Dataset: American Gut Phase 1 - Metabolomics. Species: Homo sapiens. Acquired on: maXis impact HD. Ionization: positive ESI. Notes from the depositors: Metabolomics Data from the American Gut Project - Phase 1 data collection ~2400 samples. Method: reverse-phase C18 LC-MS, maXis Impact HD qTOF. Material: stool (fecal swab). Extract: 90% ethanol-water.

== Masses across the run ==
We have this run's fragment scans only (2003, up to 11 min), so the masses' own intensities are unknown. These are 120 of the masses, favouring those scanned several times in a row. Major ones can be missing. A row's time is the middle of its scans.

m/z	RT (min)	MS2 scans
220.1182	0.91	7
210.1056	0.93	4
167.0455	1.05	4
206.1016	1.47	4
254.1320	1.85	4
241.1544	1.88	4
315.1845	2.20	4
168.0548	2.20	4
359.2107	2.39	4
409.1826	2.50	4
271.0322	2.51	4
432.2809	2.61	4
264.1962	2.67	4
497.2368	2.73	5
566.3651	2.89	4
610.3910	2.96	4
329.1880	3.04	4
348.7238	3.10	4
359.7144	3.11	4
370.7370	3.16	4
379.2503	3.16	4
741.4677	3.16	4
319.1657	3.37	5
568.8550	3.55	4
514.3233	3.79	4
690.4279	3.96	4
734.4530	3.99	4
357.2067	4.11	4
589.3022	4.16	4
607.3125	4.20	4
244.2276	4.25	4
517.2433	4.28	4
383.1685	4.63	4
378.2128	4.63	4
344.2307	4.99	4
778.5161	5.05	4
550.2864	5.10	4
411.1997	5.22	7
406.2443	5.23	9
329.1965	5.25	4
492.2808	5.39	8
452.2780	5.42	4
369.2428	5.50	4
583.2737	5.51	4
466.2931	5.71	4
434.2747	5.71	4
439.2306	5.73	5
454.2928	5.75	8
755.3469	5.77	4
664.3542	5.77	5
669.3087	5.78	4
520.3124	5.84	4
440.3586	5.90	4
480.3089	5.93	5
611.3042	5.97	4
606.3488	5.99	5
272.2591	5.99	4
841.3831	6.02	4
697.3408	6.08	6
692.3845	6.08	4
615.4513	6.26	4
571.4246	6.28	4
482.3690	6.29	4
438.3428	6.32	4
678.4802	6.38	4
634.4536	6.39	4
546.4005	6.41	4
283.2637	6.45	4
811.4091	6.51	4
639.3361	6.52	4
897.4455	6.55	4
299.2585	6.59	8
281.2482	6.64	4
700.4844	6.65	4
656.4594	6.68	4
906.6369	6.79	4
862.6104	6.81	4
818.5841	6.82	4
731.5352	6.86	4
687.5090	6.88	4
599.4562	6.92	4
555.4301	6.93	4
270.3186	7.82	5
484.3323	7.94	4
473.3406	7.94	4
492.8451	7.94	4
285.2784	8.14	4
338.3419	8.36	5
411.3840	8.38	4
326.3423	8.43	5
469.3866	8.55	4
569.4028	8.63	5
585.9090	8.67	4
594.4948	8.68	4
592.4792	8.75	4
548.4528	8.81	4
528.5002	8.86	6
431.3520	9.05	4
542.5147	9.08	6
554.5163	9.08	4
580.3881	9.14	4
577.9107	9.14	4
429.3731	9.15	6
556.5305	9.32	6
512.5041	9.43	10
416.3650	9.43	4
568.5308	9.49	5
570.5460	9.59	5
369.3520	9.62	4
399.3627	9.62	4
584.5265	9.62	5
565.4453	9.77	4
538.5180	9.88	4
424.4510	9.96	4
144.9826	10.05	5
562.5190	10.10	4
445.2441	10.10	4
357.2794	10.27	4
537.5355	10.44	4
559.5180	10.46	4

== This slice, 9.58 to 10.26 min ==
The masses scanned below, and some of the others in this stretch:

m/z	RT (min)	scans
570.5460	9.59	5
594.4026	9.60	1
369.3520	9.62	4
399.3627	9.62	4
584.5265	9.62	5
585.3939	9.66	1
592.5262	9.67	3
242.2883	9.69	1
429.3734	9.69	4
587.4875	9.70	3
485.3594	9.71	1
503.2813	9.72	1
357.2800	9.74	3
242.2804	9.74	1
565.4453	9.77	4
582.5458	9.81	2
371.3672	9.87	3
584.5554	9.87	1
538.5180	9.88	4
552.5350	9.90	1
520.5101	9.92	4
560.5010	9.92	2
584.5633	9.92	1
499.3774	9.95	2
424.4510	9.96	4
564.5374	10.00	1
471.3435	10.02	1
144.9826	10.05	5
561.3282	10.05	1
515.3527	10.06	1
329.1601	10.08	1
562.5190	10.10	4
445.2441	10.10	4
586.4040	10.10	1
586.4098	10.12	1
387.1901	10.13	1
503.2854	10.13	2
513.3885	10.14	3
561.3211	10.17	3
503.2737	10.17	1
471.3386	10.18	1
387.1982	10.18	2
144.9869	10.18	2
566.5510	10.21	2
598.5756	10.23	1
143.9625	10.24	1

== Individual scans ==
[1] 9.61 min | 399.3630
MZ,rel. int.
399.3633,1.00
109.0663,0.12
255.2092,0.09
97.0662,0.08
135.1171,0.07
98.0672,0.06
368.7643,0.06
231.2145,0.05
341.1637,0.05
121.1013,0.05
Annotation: Best ion formula, uncertain: C28H47O+.

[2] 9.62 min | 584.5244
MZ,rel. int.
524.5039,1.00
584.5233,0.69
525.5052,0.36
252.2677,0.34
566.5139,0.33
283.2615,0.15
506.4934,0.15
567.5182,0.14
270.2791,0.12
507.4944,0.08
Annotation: C35H70NO5+; most likely C35H69NO5 as [M+H]+. No structure assigned. (p = 0.95).
Peak formulas, by exact mass: 584.5233 C35H70NO5+ (precursor); 566.5139 C35H68NO4+ (loss of H2O); 524.5039 C33H66NO3+ (loss of C2H4O2); 506.4934 C33H64NO2+ (loss of C2H6O3); 283.2615 C18H35O2+; 270.2791 C17H36NO+; 252.2677 C17H34N+

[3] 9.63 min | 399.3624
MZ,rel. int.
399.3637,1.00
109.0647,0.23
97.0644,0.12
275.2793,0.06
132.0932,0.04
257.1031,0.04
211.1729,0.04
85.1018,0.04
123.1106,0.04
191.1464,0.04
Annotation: Best ion formula, uncertain: C28H47O+.

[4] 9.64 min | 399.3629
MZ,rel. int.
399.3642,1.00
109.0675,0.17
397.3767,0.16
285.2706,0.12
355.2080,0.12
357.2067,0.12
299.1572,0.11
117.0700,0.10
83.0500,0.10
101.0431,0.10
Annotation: Ion formula C28H47O+; adduct and structure open. A better scan would help confirm this.

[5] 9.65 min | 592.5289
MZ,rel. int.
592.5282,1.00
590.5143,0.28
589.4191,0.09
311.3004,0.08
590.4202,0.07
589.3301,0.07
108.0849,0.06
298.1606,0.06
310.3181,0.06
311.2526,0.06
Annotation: Best ion formula, uncertain: C35H71NNaO4+. This ion alone may not settle the call.

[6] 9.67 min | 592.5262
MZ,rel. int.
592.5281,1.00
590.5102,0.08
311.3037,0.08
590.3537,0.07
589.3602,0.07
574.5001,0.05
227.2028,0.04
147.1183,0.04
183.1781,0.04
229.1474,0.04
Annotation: Best ion formula, uncertain: C37H70NO4+. A better scan would help confirm this.

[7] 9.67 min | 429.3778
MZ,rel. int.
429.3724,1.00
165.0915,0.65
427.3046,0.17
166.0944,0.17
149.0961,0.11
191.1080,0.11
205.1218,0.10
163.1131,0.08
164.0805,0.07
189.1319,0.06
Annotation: By mass alone: 165.0915 C10H13O2+, 149.0961 C10H13O+. Formula: undetermined. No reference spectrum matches.

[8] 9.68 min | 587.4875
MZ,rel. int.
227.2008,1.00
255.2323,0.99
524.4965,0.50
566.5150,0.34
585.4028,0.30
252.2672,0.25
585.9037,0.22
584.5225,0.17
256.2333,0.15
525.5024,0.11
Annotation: Best ion formula, uncertain: C34H67O7+.

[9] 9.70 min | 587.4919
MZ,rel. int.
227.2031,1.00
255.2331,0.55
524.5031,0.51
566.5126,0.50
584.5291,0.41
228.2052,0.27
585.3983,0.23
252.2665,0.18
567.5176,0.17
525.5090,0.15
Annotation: Best ion formula, uncertain: C34H67O7+. A better scan would help confirm this. Some main peaks are unassigned, so the spectrum may be mixed.

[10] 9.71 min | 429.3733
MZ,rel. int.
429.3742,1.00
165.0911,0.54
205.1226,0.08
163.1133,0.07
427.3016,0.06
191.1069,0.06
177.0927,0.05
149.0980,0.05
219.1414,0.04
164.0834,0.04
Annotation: C29H49O2+; most likely C29H48O2 as [M+H]+. No structure assigned. (p = 0.71).
Peak formulas, by exact mass: 429.3742 C29H49O2+ (precursor); 205.1226 C13H17O2+; 191.1069 C12H15O2+; 165.0911 C10H13O2+

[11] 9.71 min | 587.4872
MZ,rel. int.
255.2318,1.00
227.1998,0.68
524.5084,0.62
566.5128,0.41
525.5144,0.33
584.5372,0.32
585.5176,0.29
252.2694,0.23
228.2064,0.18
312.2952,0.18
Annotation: Best ion formula, uncertain: C34H67O7+. Some main peaks are unassigned, so the spectrum may be mixed.

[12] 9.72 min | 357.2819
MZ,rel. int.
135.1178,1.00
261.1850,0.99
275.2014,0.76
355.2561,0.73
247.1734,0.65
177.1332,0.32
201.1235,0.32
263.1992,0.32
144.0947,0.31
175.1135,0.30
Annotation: Formula: undetermined. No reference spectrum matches.

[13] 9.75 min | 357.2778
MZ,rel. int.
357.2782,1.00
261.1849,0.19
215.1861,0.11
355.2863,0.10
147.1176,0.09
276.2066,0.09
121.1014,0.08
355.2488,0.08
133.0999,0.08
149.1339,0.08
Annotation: Ion formula C24H37O2+; adduct and structure open. A better scan would help confirm this.

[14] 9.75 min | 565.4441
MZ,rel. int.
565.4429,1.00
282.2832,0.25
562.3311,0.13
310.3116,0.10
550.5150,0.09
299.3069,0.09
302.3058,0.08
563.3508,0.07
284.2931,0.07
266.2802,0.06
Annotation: Best ion formula, uncertain: C32H62NaO6+. This ion alone may not settle the call.

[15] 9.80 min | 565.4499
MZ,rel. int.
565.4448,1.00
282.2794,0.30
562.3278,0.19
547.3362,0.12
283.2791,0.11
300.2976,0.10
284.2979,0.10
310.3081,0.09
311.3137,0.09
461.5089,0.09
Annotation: Formula: undetermined. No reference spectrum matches.

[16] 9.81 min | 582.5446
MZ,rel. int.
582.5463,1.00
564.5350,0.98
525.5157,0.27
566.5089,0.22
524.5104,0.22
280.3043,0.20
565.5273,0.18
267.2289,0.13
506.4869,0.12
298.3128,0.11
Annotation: Ion formula C36H72NO4+; adduct and structure open.

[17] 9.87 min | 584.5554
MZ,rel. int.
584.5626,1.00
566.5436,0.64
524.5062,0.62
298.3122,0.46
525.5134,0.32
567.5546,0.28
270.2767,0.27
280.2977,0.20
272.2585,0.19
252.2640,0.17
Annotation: Neutral losses: H2O to 566.5436. Formula: undetermined. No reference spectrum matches.

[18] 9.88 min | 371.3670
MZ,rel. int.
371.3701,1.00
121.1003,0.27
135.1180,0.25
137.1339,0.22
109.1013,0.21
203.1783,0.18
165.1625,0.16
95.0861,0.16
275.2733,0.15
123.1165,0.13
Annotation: By mass alone: 123.1165 C9H15+, 121.1003 C9H13+, 109.1013 C8H13+, 95.0861 C7H11+. Formula: undetermined. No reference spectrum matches.

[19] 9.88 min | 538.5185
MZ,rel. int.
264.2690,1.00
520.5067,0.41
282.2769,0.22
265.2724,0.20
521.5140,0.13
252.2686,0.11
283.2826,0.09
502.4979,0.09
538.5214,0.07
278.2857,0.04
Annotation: Cer 18:1;O2/16:0, C34H67NO3, [M+H]+; ceramide by its class-specific fragments.
Peak formulas, by exact mass: 538.5214 C34H68NO3+ (precursor); 520.5067 C34H66NO2+ (loss of H2O); 502.4979 C34H64NO+ (loss of 2 H2O); 282.2769 C18H36NO+; 264.2690 C18H34N+; 252.2686 C17H34N+

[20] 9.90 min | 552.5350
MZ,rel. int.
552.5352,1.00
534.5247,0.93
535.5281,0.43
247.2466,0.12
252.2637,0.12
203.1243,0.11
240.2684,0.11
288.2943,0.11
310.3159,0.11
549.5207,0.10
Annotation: Probably Cer 35:1;O2, C35H69NO3, as [M+H]+. (p = 0.75).
Peak formulas, by exact mass: 552.5352 C35H70NO3+ (precursor); 534.5247 C35H68NO2+ (loss of H2O); 240.2684 C16H34N+

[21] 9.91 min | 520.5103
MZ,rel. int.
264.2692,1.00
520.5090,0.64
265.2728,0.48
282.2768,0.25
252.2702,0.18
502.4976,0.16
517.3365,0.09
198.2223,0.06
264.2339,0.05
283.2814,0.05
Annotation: Elutes with scan 19, and together they fit one molecule, C34H67NO3, as [M+H]+ there and [M+H-H2O]+ here. So this ion is probably C34H66NO2+.
Peak formulas, by exact mass: 520.5090 C34H66NO2+ (precursor); 502.4976 C34H64NO+ (loss of H2O); 282.2768 C18H36NO+; 264.2692 C18H34N+; 198.2223 C13H28N+

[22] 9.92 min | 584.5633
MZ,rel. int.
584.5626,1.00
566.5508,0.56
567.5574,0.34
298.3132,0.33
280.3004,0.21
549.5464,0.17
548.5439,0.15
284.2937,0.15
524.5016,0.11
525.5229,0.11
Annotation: C36H74NO4+; most likely C36H73NO4 as [M+H]+. No structure assigned. (p = 0.93).
Peak formulas, by exact mass: 584.5626 C36H74NO4+ (precursor); 566.5508 C36H72NO3+ (loss of H2O); 525.5229 C34H69O3+ (loss of C2H5NO); 524.5016 C33H66NO3+ (loss of C3H8O); 284.2937 C18H38NO+; 280.3004 C19H38N+

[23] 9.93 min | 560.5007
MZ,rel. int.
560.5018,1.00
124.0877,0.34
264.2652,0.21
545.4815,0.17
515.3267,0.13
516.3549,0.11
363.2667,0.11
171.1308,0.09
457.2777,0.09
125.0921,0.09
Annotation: Comes out with scan 19, and the two masses fit one molecule, C34H67NO3, as [M+H]+ there and [M+Na]+ here. Going by this scan only: Best ion formula, uncertain: C36H66NO3+. A better scan would help confirm this.

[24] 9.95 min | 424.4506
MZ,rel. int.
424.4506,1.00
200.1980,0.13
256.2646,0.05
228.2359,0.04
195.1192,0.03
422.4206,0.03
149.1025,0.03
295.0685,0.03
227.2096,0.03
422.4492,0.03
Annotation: Best ion formula, uncertain: C28H58NO+. A better scan would help confirm this.

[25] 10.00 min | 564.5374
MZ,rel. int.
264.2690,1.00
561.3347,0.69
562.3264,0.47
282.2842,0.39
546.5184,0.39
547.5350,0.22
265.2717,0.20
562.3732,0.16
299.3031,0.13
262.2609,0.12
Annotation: C36H70NO3+; most likely C36H69NO3 as [M+H]+. No structure assigned. Some main peaks are unassigned, so the spectrum may be mixed.

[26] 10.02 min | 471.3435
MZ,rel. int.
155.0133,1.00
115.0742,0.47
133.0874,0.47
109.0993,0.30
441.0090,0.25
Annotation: Best ion formula, uncertain: C30H47O4+. A better scan would help confirm this. (p = 0.68).
Peak formulas, by exact mass: 115.0742 C6H11O2+

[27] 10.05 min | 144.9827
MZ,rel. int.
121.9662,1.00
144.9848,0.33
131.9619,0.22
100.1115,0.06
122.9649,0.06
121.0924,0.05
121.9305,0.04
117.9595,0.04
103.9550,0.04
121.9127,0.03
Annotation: Reads as inorganic or metal-containing ion. (p = 0.80)

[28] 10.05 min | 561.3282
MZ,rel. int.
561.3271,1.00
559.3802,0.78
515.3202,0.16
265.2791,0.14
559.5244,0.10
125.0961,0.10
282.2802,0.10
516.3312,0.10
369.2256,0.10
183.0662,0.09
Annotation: Neutral losses: CH2O2 to 515.3202. By mass alone: 125.0961 C8H13O+. Formula: undetermined. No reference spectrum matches.

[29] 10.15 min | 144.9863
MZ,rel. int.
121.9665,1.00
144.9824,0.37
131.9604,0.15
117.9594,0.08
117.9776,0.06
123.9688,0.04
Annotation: Reads as inorganic or metal-containing ion. A better scan would help confirm this. (p = 0.60)

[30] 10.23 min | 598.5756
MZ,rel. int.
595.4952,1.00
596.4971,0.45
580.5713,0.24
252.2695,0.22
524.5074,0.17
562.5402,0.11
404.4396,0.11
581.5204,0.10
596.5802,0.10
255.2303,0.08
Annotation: Best ion formula, uncertain: C37H76NO4+.

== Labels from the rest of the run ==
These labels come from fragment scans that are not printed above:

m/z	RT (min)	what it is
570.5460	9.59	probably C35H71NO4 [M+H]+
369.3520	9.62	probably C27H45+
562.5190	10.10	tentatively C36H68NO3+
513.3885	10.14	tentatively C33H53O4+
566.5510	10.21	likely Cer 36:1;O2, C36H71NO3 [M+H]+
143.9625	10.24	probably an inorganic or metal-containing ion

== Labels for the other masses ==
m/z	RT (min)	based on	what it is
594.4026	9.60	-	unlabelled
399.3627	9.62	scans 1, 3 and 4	tentatively C28H47O+
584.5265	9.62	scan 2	probably C35H69NO5 [M+H]+
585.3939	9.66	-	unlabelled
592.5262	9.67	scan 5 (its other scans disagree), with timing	probably [M+Na]+ of the molecule that gives 570.5460 (C35H71NO4)
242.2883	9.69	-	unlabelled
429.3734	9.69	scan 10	probably C29H48O2 [M+H]+
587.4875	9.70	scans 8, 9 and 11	tentatively C34H67O7+
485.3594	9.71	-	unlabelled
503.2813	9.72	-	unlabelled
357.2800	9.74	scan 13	probably C24H37O2+
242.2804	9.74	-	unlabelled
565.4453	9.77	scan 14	tentatively C32H62NaO6+
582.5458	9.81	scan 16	probably C36H72NO4+
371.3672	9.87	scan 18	unlabelled
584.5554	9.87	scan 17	unlabelled
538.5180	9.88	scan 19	Cer 18:1;O2/16:0, C34H67NO3 [M+H]+
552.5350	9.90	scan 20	likely Cer 35:1;O2, C35H69NO3 [M+H]+
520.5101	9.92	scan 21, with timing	probably [M+H-H2O]+ of the molecule that gives 538.5180 (Cer 18:1;O2/16:0)
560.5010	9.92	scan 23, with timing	tentatively C36H66NO3+, though it may just be [M+Na]+ of the molecule that gives 538.5180 (Cer 18:1;O2/16:0)
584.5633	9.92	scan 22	probably C36H73NO4 [M+H]+
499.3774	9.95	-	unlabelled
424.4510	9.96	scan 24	tentatively C28H58NO+
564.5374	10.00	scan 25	probably C36H69NO3 [M+H]+ (the spectrum may be mixed)
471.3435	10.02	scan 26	tentatively C30H47O4+
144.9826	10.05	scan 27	probably an inorganic or metal-containing ion
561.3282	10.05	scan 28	unlabelled
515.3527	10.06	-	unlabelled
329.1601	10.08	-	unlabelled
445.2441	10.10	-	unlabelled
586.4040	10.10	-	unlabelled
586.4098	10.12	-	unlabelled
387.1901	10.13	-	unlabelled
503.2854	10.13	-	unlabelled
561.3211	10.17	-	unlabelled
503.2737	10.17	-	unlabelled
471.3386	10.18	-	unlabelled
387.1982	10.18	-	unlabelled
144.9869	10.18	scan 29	probably an inorganic or metal-containing ion
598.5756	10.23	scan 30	tentatively C37H76NO4+

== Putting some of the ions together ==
- At 9.59 min, 2 masses probably come from one molecule, C35H71NO4: 570.5460 [M+H]+ and 592.5262 [M+Na]+.
- At 9.88 min, 2 masses probably come from one molecule, Cer 18:1;O2/16:0 (C34H67NO3): 538.5180 [M+H]+ and 520.5101 [M+H-H2O]+.